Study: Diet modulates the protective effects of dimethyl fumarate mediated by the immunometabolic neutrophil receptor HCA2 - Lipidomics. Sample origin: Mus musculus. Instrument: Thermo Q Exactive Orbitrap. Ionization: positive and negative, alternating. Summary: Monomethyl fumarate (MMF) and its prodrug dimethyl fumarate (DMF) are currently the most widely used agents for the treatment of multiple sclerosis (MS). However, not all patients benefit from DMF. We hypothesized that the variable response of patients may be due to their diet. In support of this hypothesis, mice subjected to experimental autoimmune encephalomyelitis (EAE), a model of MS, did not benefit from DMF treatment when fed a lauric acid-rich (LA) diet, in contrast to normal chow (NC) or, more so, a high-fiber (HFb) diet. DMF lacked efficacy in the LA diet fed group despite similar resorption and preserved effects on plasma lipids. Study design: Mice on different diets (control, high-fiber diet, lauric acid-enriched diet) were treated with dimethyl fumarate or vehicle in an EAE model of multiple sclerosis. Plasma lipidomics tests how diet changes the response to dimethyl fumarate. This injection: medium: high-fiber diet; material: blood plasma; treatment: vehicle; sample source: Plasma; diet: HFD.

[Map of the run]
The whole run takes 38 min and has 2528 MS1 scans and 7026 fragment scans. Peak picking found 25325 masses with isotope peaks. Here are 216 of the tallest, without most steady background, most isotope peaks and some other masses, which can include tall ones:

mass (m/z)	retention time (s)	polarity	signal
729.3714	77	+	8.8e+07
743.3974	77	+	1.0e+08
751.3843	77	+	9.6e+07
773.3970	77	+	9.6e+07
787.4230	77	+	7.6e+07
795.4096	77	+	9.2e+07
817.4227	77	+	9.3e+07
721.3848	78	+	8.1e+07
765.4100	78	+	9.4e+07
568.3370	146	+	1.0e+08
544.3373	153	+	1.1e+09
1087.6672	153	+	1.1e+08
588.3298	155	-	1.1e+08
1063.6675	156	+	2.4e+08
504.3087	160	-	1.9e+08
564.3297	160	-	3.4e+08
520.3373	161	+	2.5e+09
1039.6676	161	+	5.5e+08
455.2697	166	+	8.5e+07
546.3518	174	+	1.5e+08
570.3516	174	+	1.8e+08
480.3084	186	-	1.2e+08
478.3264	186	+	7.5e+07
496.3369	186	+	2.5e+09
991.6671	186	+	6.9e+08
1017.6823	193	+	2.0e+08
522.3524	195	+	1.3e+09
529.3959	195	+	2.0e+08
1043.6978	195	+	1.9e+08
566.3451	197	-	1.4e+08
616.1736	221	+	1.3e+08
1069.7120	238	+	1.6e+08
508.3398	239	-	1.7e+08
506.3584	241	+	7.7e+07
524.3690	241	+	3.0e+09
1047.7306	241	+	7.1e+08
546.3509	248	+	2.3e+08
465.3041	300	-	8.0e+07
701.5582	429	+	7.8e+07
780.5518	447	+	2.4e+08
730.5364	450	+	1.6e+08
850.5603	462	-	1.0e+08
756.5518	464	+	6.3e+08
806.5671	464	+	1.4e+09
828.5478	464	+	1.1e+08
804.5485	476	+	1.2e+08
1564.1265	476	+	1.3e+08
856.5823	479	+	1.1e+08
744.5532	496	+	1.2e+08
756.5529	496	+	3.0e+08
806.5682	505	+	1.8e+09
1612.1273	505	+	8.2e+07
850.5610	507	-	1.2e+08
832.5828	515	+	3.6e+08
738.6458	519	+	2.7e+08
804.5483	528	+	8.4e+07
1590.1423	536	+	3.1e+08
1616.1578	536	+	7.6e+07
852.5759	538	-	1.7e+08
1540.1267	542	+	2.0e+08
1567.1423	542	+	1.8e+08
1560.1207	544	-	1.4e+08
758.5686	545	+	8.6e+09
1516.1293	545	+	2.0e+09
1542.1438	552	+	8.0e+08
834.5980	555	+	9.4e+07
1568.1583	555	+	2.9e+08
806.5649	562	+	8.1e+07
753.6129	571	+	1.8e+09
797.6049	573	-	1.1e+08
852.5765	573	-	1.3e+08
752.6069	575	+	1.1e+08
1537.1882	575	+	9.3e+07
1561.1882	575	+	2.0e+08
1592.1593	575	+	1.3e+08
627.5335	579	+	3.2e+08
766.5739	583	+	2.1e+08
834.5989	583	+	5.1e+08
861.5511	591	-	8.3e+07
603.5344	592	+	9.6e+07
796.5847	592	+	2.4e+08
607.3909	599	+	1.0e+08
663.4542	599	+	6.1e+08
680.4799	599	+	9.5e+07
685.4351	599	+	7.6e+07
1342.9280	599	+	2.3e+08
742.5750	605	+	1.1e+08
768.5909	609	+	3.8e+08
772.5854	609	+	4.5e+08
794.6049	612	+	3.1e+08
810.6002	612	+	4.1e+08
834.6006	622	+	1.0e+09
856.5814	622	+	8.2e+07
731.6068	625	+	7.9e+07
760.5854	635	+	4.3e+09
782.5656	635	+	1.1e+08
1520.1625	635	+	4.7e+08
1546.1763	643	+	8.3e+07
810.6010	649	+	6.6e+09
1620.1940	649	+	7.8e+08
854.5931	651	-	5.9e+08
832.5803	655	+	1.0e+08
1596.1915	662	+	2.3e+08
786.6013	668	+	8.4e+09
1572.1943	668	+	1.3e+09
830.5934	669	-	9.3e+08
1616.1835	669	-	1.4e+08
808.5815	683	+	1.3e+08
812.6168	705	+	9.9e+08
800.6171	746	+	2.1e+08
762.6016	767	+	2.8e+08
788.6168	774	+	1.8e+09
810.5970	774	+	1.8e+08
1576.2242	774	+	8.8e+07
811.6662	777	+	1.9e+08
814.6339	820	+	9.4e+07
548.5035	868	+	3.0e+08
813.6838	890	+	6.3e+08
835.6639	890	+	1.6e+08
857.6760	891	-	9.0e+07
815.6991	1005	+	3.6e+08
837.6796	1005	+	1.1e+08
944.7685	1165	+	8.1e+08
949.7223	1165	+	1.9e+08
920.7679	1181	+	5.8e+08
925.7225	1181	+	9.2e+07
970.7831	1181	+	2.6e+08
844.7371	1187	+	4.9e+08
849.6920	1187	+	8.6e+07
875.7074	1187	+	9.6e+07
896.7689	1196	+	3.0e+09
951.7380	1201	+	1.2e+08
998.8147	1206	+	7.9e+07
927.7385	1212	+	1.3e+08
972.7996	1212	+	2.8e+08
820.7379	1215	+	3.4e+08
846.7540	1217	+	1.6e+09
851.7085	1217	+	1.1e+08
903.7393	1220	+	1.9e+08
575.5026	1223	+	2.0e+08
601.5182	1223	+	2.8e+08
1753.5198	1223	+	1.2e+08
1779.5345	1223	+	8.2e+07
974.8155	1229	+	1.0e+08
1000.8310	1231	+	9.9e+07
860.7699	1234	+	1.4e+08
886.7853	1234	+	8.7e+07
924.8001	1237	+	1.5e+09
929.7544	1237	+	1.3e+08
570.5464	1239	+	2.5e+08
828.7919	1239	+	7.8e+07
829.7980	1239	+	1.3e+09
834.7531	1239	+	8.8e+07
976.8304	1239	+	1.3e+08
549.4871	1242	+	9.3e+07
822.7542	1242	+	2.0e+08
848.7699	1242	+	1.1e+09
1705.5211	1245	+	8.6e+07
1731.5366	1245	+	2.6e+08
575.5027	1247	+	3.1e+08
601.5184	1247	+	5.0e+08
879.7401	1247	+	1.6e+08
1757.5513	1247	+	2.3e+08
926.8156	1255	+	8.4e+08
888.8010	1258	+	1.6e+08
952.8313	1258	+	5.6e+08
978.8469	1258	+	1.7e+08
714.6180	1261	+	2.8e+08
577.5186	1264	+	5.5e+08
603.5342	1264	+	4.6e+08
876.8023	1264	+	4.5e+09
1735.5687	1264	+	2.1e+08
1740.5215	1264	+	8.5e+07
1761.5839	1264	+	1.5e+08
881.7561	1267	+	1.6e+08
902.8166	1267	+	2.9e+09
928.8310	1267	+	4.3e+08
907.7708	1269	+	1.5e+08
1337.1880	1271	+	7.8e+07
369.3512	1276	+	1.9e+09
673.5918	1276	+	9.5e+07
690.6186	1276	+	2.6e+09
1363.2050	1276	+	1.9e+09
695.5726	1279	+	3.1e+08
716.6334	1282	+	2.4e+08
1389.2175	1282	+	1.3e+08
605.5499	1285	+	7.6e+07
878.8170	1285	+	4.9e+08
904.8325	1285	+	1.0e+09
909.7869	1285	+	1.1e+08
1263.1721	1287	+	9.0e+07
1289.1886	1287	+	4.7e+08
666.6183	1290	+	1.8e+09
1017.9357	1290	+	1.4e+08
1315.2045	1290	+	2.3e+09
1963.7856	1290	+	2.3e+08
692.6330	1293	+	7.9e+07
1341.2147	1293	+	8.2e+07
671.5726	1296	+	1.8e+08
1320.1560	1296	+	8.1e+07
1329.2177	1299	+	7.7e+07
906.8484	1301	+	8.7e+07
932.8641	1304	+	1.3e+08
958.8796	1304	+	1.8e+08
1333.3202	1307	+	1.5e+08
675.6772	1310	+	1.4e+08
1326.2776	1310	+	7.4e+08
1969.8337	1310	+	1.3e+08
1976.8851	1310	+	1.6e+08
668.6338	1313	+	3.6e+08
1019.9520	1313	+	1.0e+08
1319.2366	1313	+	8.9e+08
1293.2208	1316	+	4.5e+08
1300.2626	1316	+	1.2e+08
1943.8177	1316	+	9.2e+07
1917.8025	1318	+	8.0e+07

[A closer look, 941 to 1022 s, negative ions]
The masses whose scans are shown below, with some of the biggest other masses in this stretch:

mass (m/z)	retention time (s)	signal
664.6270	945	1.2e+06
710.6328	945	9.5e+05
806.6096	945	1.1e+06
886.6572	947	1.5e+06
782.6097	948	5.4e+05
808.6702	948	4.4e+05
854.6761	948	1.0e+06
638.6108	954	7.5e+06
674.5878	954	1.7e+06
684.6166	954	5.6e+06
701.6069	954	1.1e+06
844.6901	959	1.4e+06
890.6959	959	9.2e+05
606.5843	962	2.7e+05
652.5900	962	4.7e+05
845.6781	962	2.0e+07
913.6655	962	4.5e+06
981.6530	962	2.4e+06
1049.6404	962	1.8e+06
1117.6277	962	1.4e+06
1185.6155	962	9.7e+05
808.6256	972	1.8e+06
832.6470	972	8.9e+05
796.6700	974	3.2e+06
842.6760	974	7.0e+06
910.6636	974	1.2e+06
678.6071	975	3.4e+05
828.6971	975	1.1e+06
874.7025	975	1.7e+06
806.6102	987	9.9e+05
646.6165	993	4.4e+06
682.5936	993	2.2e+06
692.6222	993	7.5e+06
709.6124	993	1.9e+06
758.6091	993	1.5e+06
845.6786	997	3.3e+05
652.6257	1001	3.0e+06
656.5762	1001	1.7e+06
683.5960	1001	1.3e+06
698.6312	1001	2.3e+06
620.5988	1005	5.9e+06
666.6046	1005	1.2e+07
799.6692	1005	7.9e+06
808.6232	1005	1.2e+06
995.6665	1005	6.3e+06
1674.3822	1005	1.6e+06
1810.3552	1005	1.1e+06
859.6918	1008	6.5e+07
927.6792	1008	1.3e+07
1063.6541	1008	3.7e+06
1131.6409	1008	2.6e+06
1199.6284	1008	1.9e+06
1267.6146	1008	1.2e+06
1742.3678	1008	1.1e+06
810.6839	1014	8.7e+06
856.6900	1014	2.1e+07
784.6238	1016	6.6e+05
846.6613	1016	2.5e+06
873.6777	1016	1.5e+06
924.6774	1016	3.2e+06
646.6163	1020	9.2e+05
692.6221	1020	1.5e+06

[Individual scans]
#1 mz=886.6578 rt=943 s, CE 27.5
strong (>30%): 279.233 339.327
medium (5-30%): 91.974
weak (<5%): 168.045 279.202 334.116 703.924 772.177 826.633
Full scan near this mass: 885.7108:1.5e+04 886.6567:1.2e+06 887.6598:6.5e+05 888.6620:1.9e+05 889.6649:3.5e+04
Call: Lipid: PC 18:2_22:0 (C48H92NO8P, [M+HCOO]-). Double-bond positions are not determined.
Fragment ions: m/z 279.233 C18H31O2- | m/z 339.327 C22H43O2- | m/z 826.633 C47H89NO8P- loss of C2H4O2

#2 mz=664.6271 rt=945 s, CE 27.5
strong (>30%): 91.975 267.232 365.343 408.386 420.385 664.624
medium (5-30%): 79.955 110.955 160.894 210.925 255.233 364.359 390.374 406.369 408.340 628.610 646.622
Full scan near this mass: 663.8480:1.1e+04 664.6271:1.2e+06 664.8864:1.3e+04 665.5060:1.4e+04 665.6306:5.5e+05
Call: Tentatively the lipid Cer 42:1;O3 (C42H83NO4, [M-H]-). Estimated probability 0.59.
Fragment ions: m/z 255.233 C16H31O2- | m/z 267.232 C17H31O2- | m/z 364.359 C24H46NO- | m/z 365.343 C24H45O2- | m/z 390.374 C26H48NO- | m/z 406.369 C26H48NO2- | m/z 408.386 C26H50NO2- | m/z 420.385 C27H50NO2- | m/z 628.610 C42H78NO2- loss of 2 H2O | m/z 664.624 C42H82NO4- precursor

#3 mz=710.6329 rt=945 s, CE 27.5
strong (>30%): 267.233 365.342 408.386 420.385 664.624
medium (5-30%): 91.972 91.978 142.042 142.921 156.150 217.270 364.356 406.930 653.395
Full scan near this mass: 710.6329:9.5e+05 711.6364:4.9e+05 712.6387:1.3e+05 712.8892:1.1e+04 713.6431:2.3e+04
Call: Elutes with scan 2, and together they fit one molecule, C42H83NO4, as [M-H]- there and [M+HCOO]- here. The ion is then C43H84NO6-.
Fragment ions: m/z 267.233 C17H31O2- | m/z 365.342 C24H45O2- | m/z 408.386 C26H50NO2- | m/z 420.385 C27H50NO2- | m/z 664.624 C42H82NO4- loss of CH2O2

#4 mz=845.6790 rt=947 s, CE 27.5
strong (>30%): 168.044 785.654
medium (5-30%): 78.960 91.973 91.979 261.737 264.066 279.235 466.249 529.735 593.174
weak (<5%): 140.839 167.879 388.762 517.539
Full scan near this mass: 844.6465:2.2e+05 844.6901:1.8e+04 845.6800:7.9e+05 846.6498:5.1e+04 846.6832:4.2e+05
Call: SM 41:1;O2, C46H93N2O6P, [M+HCOO]-; sphingomyelin by its class-specific fragments.
Fragment ions: m/z 78.960 O3P- | m/z 168.044 C4H11NO4P- | m/z 279.235 C18H31O2- | m/z 517.539 C36H69O- | m/z 785.654 C45H90N2O6P- loss of C2H4O2

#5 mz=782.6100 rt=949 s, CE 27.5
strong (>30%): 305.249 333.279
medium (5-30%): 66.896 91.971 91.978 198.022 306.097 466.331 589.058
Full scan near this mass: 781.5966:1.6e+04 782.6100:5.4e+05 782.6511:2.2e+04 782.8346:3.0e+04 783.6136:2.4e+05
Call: C45H85NO7P-; most likely C45H86NO7P as [M-H]-. No structure assigned. Estimated probability 0.97. Class: Glycerophospholipids.
Fragment ions: m/z 305.249 C20H33O2- | m/z 333.279 C22H37O2- | m/z 466.331 C23H49NO6P-

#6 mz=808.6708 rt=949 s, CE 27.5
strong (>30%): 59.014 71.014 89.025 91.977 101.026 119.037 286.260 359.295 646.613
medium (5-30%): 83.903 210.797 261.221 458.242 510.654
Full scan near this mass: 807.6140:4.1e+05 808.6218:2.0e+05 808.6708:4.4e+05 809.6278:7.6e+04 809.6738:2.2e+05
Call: Best ion formula, uncertain: C48H90NO8-. Another ion of the same compound would help confirm this. Estimated probability 0.56.
Fragment ions: m/z 59.014 C2H3O2- | m/z 71.014 C3H3O2- | m/z 89.025 C3H5O3- | m/z 101.026 C4H5O3- | m/z 261.221 C18H29O- | m/z 359.295 C24H39O2- | m/z 646.613 C42H80NO3- loss of C6H10O5

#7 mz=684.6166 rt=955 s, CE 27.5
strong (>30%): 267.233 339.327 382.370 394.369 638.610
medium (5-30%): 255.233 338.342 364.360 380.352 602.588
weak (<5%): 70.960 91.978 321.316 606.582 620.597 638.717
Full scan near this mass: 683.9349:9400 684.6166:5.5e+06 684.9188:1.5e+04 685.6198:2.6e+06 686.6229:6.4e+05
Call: Ion formula C41H82NO6-; adduct and structure open. Estimated probability 1.00.
Fragment ions: m/z 255.233 C16H31O2- | m/z 267.233 C17H31O2- | m/z 338.342 C22H44NO- | m/z 339.327 C22H43O2- | m/z 364.360 C24H46NO- | m/z 380.352 C24H46NO2- | m/z 382.370 C24H48NO2- | m/z 394.369 C25H48NO2- | m/z 602.588 C40H76NO2- | m/z 606.582 C39H76NO3- loss of C2H6O3 | m/z 638.610 C40H80NO4- loss of CH2O2

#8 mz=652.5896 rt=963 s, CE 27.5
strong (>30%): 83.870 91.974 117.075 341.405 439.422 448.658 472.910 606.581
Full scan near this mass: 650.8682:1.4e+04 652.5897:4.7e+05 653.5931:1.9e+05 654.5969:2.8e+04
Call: Best ion formula, uncertain: C40H78NO5-. Much of the strong signal is not assigned to this ion.

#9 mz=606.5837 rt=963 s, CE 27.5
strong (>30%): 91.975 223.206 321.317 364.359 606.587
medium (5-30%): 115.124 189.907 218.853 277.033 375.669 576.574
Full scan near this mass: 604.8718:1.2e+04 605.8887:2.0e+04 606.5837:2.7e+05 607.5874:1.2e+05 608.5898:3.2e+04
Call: Probably Cer 39:1;O2, C39H77NO3, as [M-H]-. Estimated probability 0.73.
Fragment ions: m/z 223.206 C15H27O- | m/z 321.317 C22H41O- | m/z 364.359 C24H46NO- | m/z 576.574 C38H74NO2- loss of CH2O | m/z 606.587 C39H76NO3- precursor

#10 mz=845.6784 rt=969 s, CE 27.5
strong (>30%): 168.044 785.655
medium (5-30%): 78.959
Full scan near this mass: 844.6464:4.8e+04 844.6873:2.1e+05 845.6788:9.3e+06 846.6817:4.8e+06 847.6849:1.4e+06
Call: C47H94N2O8P-; most likely C46H93N2O6P as [M+HCOO]-. No structure assigned. Estimated probability 0.91.
Fragment ions: m/z 78.959 O3P- | m/z 168.044 C4H11NO4P- | m/z 785.655 C45H90N2O6P- loss of C2H4O2

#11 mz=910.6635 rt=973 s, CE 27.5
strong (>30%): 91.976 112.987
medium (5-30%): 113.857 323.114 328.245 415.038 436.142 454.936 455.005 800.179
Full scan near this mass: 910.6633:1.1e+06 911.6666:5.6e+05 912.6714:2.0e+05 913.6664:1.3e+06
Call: Lipid HexCer 41:1;O2 (C47H91NO8, [M+CF3COO]-); chains and positions are not fixed. Another ion of the same compound would help confirm this. Estimated probability 0.90.

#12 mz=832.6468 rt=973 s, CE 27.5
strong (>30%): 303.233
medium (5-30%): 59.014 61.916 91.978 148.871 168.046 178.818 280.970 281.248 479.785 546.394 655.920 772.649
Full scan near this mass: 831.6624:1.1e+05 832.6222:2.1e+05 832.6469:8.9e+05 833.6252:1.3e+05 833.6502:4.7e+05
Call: Appears at about the same time as scan 11, and the two masses fit one molecule, C47H91NO8, as [M+CF3COO]- there and [M+Cl]- here. Lipid HexCer 41:1;O2 (C47H91NO8, [M+Cl]-); chains and positions are not fixed. Another ion of the same compound would help confirm this. Estimated probability 0.91.
Fragment ions: m/z 59.014 C2H3O2- | m/z 168.046 C11H6NO- | m/z 281.248 C18H33O2- | m/z 303.233 C20H31O2- | m/z 546.394 C30H57ClNO5-

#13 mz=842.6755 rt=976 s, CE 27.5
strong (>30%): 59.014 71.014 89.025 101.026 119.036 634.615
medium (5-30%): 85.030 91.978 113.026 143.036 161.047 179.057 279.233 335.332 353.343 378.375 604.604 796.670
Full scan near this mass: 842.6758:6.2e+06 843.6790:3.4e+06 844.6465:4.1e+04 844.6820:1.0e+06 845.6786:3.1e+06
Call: Appears at about the same time as scan 11, and together they fit one molecule, C47H91NO8, as [M+CF3COO]- there and [M+HCOO]- here. The ion is then C48H92NO10-.
Fragment ions: m/z 59.014 C2H3O2- | m/z 71.014 C3H3O2- | m/z 85.030 C4H5O2- | m/z 89.025 C3H5O3- | m/z 101.026 C4H5O3- | m/z 113.026 C5H5O3- | m/z 119.036 C4H7O4- | m/z 143.036 C6H7O4- | m/z 161.047 C6H9O5- | m/z 179.057 C6H11O6- | m/z 279.233 C18H31O2- | m/z 335.332 C23H43O- | m/z 353.343 C23H45O2- | m/z 378.375 C25H48NO- | m/z 604.604 C40H78NO2- | m/z 634.615 C41H80NO3- | m/z 796.670 C47H90NO8- loss of CH2O2

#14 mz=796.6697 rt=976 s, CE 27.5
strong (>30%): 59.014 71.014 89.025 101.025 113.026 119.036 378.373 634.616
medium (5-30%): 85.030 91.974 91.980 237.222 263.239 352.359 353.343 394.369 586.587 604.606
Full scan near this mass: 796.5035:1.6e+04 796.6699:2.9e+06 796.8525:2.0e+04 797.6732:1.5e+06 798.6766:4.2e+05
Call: Appears at about the same time as scan 11, and the two masses fit one molecule, C47H91NO8, as [M+CF3COO]- there and [M-H]- here. The ion is then C47H90NO8-.
Fragment ions: m/z 59.014 C2H3O2- | m/z 71.014 C3H3O2- | m/z 85.030 C4H5O2- | m/z 89.025 C3H5O3- | m/z 101.025 C4H5O3- | m/z 113.026 C5H5O3- | m/z 119.036 C4H7O4- | m/z 237.222 C16H29O- | m/z 263.239 C18H31O- | m/z 352.359 C23H46NO- | m/z 353.343 C23H45O2- | m/z 378.373 C25H48NO- | m/z 394.369 C25H48NO2- | m/z 604.606 C40H78NO2- loss of C7H12O6 | m/z 634.616 C41H80NO3- loss of C6H10O5

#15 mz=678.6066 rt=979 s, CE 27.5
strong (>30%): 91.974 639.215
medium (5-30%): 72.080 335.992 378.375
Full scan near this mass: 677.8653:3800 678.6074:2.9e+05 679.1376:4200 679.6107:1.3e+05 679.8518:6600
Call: Best ion formula, uncertain: C42H80NO5-. A better scan would help confirm this.

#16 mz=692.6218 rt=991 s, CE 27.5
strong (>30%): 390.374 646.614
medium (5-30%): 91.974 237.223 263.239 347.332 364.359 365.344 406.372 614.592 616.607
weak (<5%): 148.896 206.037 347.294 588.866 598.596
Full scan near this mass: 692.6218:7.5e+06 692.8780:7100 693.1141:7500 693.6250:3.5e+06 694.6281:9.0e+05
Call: Ion formula C43H82NO5-; adduct and structure open. Estimated probability 1.00.
Fragment ions: m/z 237.223 C16H29O- | m/z 263.239 C18H31O- | m/z 347.332 C24H43O- | m/z 364.359 C24H46NO- | m/z 365.344 C24H45O2- | m/z 390.374 C26H48NO- | m/z 406.372 C26H48NO2- | m/z 598.596 C41H76NO- loss of C2H6O4 | m/z 614.592 C41H76NO2- loss of C2H6O3 | m/z 616.607 C41H78NO2- loss of C2H4O3 | m/z 646.614 C42H80NO3- loss of CH2O2

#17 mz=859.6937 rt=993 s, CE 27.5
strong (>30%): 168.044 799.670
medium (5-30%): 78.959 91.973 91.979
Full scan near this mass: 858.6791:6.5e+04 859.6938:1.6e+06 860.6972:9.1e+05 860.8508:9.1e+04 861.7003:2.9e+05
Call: SM 42:1;O2, C47H95N2O6P, [M+HCOO]-; sphingomyelin by its class-specific fragments. Sum composition; the individual chains are not resolved.
Fragment ions: m/z 78.959 O3P- | m/z 168.044 C4H11NO4P- | m/z 799.670 C46H92N2O6P- loss of C2H4O2

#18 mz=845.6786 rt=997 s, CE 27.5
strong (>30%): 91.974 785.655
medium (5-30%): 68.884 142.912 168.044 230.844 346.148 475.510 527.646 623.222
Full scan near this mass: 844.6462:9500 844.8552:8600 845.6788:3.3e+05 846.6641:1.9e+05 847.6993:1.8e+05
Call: Fragments are those of a sphingomyelin. Mass fits SM 41:1;O2, C46H93N2O6P, as [M+HCOO]-. Sum composition; the individual chains are not resolved.
Fragment ions: m/z 168.044 C4H11NO4P- | m/z 785.655 C45H90N2O6P- loss of C2H4O2

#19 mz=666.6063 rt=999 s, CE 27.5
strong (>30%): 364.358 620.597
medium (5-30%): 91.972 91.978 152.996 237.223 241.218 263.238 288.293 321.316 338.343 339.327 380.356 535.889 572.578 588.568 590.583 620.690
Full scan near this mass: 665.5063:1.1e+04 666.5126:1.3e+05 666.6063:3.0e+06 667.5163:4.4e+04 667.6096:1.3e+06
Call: Ion formula C41H80NO5-; adduct and structure open. Estimated probability 1.00. Class: Sphingolipids.
Fragment ions: m/z 237.223 C16H29O- | m/z 241.218 C15H29O2- | m/z 263.238 C18H31O- | m/z 288.293 C17H38NO2- | m/z 321.316 C22H41O- | m/z 338.343 C22H44NO- | m/z 339.327 C22H43O2- | m/z 364.358 C24H46NO- | m/z 380.356 C24H46NO2- | m/z 572.578 C39H74NO- loss of C2H6O4 | m/z 620.597 C40H78NO3- loss of CH2O2

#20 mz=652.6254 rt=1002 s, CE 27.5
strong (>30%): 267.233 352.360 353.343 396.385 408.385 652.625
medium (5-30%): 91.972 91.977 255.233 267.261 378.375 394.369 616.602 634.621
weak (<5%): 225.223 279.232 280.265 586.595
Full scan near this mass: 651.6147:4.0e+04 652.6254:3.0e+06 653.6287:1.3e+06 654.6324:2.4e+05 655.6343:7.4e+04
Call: Ion formula C41H82NO4-; adduct and structure open. Estimated probability 0.98. Class: Sphingolipids.
Fragment ions: m/z 255.233 C16H31O2- | m/z 267.233 C17H31O2- | m/z 279.232 C18H31O2- | m/z 352.360 C23H46NO- | m/z 353.343 C23H45O2- | m/z 378.375 C25H48NO- | m/z 394.369 C25H48NO2- | m/z 396.385 C25H50NO2- | m/z 408.385 C26H50NO2- | m/z 616.602 C41H78NO2- loss of 2 H2O | m/z 634.621 C41H80NO3- loss of H2O | m/z 652.625 C41H82NO4- precursor

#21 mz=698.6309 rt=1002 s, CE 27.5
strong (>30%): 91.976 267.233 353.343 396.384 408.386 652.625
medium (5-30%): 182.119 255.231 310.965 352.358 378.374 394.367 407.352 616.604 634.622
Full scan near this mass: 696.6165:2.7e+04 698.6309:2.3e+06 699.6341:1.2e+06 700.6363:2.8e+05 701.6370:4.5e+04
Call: Ion formula C42H84NO6-; adduct and structure open. Estimated probability 1.00.
Fragment ions: m/z 182.119 C10H16NO2- | m/z 267.233 C17H31O2- | m/z 352.358 C23H46NO- | m/z 353.343 C23H45O2- | m/z 378.374 C25H48NO- | m/z 394.367 C25H48NO2- | m/z 396.384 C25H50NO2- | m/z 408.386 C26H50NO2- | m/z 616.604 C41H78NO2- | m/z 634.622 C41H80NO3- loss of CH2O2 + H2O | m/z 652.625 C41H82NO4- loss of CH2O2

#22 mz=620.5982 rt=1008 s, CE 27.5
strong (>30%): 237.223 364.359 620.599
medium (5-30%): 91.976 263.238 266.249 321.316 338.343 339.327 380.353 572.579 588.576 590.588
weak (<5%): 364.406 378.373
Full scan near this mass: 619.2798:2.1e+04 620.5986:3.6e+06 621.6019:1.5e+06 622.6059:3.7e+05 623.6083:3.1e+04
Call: Elutes with scan 19, which has this ion among its fragments, so it may be a piece formed before the scan. Without that clue: Tentative: Cer 40:1;O2 (C40H79NO3, [M-H]-).
Fragment ions: m/z 237.223 C16H29O- | m/z 263.238 C18H31O- | m/z 321.316 C22H41O- | m/z 338.343 C22H44NO- | m/z 339.327 C22H43O2- | m/z 364.359 C24H46NO- | m/z 380.353 C24H46NO2- | m/z 572.579 C39H74NO- loss of CH4O2 | m/z 588.576 C39H74NO2- loss of CH4O | m/z 590.588 C39H76NO2- loss of CH2O | m/z 620.599 C40H78NO3- precursor

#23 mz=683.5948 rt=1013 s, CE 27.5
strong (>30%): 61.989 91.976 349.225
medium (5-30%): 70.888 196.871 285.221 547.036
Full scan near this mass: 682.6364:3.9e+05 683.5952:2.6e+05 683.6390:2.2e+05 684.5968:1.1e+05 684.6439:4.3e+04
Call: Tentative formulas, best first: C40H79N2O6-, score 0.10.

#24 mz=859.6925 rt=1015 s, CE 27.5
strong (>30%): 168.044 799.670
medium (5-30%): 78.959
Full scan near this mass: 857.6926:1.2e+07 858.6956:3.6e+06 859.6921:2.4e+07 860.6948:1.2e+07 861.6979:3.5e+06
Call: [M+HCOO]- of SM 42:1;O2, C47H95N2O6P (rule-based lipid annotation).
Fragment ions: m/z 78.959 O3P- | m/z 168.044 C4H11NO4P- | m/z 799.670 C46H92N2O6P- loss of C2H4O2

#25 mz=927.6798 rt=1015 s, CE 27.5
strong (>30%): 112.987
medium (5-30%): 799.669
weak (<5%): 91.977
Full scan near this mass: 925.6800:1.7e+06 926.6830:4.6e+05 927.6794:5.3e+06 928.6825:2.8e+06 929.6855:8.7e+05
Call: This mass peaks at the same time as that of scan 17, and together they fit one molecule, C47H95N2O6P, as [M+HCOO]- there and [M+HCOO+HCOONa]- here. So this ion is probably C49H97N2NaO10P-.

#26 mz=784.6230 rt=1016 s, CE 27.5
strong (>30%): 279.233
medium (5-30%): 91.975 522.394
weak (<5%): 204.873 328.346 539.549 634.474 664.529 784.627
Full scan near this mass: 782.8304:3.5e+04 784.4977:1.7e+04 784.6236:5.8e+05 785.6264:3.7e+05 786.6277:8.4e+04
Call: Probably PE O-40:2, C45H88NO7P, as [M-H]-. Estimated probability 0.82.
Fragment ions: m/z 279.233 C18H31O2- | m/z 522.394 C27H57NO6P- | m/z 784.627 C45H87NO7P- precursor

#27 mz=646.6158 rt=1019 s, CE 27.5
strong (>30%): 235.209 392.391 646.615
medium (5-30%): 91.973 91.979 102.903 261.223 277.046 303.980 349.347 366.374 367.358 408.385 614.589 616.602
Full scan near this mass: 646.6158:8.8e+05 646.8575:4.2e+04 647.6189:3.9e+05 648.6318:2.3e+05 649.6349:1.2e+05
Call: Ion formula C42H80NO3-; adduct and structure open. Estimated probability 1.00.
Fragment ions: m/z 235.209 C16H27O- | m/z 261.223 C18H29O- | m/z 349.347 C24H45O- | m/z 366.374 C24H48NO- | m/z 367.358 C24H47O2- | m/z 392.391 C26H50NO- | m/z 408.385 C26H50NO2- | m/z 614.589 C41H76NO2- loss of CH4O | m/z 616.602 C41H78NO2- loss of CH2O | m/z 646.615 C42H80NO3- precursor

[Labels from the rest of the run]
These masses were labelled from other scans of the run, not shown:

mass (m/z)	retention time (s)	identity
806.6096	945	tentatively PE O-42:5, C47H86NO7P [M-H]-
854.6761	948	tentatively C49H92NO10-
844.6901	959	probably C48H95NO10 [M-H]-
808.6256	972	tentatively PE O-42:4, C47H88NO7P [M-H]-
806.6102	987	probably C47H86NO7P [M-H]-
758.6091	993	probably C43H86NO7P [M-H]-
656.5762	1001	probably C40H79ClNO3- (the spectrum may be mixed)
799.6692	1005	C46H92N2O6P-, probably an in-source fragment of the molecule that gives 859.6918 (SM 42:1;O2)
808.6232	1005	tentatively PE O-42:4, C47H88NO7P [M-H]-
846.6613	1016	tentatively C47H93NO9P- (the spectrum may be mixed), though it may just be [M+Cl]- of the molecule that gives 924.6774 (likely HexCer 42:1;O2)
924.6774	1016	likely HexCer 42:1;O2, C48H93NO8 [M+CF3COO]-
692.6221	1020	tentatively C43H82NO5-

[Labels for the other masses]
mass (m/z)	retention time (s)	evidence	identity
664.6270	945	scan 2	tentatively Cer 42:1;O3, C42H83NO4 [M-H]-
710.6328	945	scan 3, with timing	probably [M+HCOO]- of the molecule that gives 664.6270 (tentatively Cer 42:1;O3)
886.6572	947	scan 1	PC 18:2_22:0, C48H92NO8P [M+HCOO]-
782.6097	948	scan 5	probably C45H86NO7P [M-H]-
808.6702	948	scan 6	tentatively C48H90NO8-
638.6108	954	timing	probably [M-H]- of the molecule that gives 684.6166 (C40H81NO4)
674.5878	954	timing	probably [M+Cl]- of the molecule that gives 684.6166 (C40H81NO4)
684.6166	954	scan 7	C41H82NO6-, which with 638.6108, 674.5878 and 701.6069 fits [M+HCOO]- of C40H81NO4
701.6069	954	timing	probably [M+NO3]- of the molecule that gives 684.6166 (C40H81NO4)
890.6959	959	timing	probably [M+HCOO]- of the molecule that gives 844.6901 (C48H95NO10)
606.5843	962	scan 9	likely Cer 39:1;O2, C39H77NO3 [M-H]-
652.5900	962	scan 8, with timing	probably [M+HCOO]- of the molecule that gives 606.5843 (likely Cer 39:1;O2)
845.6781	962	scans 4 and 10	SM 41:1;O2, C46H93N2O6P [M+HCOO]-
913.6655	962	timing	probably [M+HCOO+HCOONa]- of the molecule that gives 845.6781 (SM 41:1;O2)
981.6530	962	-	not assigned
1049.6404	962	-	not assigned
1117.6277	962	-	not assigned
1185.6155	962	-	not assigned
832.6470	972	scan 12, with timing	probably [M+Cl]- of the molecule that gives 910.6636 (likely HexCer 41:1;O2)
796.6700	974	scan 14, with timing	probably [M-H]- of the molecule that gives 910.6636 (likely HexCer 41:1;O2)
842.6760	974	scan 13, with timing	probably [M+HCOO]- of the molecule that gives 910.6636 (likely HexCer 41:1;O2)
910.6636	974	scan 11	likely HexCer 41:1;O2, C47H91NO8 [M+CF3COO]-
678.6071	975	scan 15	tentatively C42H80NO5-
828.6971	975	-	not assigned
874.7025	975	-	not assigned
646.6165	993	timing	probably [M-H]- of the molecule that gives 692.6222 (C42H81NO3)
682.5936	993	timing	probably [M+Cl]- of the molecule that gives 692.6222 (C42H81NO3)
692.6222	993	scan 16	C43H82NO5-, which with 646.6165, 682.5936 and 709.6124 fits [M+HCOO]- of C42H81NO3
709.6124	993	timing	probably [M+NO3]- of the molecule that gives 692.6222 (C42H81NO3)
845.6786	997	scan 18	SM 41:1;O2, C46H93N2O6P [M+HCOO]-
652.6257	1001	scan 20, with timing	C41H82NO4-, probably an in-source fragment of the molecule that gives 698.6312 (C42H84NO6-)
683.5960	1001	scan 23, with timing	probably [M+NO3]- of the molecule that gives 656.5762 (C40H79NO3)
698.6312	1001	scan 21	C42H84NO6-
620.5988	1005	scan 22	tentatively Cer 40:1;O2 or an isomer, C40H79NO3 [M-H]-
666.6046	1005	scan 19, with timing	probably [M+HCOO]- of the molecule that gives 620.5988 (tentatively Cer 40:1;O2 or an isomer)
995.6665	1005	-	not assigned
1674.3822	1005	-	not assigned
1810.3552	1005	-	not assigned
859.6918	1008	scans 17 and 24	SM 42:1;O2, C47H95N2O6P [M+HCOO]-
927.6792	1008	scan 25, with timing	probably [M+HCOO+HCOONa]- of the molecule that gives 859.6918 (SM 42:1;O2)
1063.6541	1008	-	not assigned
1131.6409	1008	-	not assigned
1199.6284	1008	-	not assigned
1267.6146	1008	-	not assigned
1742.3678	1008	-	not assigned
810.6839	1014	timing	probably [M-H]- of the molecule that gives 924.6774 (likely HexCer 42:1;O2)
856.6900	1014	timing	probably [M+HCOO]- of the molecule that gives 924.6774 (likely HexCer 42:1;O2)
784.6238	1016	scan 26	likely PE O-40:2, C45H88NO7P [M-H]-
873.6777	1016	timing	probably [M+NO3]- of the molecule that gives 924.6774 (likely HexCer 42:1;O2)
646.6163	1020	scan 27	C42H80NO3-

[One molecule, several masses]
- At 945 s, 2 masses probably come from one molecule, tentatively Cer 42:1;O3 (C42H83NO4): 664.6270 [M-H]- and 710.6328 [M+HCOO]-.
- At 954 s, 4 masses probably come from one molecule, C40H81NO4: 684.6166 [M+HCOO]-, 638.6108 [M-H]-, 674.5878 [M+Cl]- and 701.6069 [M+NO3]-.
- At 959 s, 2 masses probably come from one molecule, C48H95NO10: 844.6901 [M-H]- and 890.6959 [M+HCOO]-.
- At 962 s, 2 masses probably come from one molecule, SM 41:1;O2 (C46H93N2O6P): 845.6781 [M+HCOO]- and 913.6655 [M+HCOO+HCOONa]-.
- At 962 s, 2 masses probably come from one molecule, likely Cer 39:1;O2 (C39H77NO3): 606.5843 [M-H]- and 652.5900 [M+HCOO]-.
- At 974 s, 4 masses probably come from one molecule, likely HexCer 41:1;O2 (C47H91NO8): 910.6636 [M+CF3COO]-, 796.6700 [M-H]-, 842.6760 [M+HCOO]- and 832.6470 [M+Cl]-.
- At 993 s, 4 masses probably come from one molecule, C42H81NO3: 692.6222 [M+HCOO]-, 646.6165 [M-H]-, 682.5936 [M+Cl]- and 709.6124 [M+NO3]-.
- At 1001 s, 2 masses probably come from one molecule, C40H79NO3: 656.5762 [M+Cl]- and 683.5960 [M+NO3]-.
- At 1005 s, 2 masses probably come from one molecule, tentatively Cer 40:1;O2 or an isomer (C40H79NO3): 620.5988 [M-H]- and 666.6046 [M+HCOO]-.
- At 1008 s, 3 masses probably come from one molecule, SM 42:1;O2 (C47H95N2O6P): 859.6918 [M+HCOO]-, 927.6792 [M+HCOO+HCOONa]- and 799.6692 fragment.
- At 1016 s, 4 masses probably come from one molecule, likely HexCer 42:1;O2 (C48H93NO8): 924.6774 [M+CF3COO]-, 810.6839 [M-H]-, 856.6900 [M+HCOO]- and 873.6777 [M+NO3]-.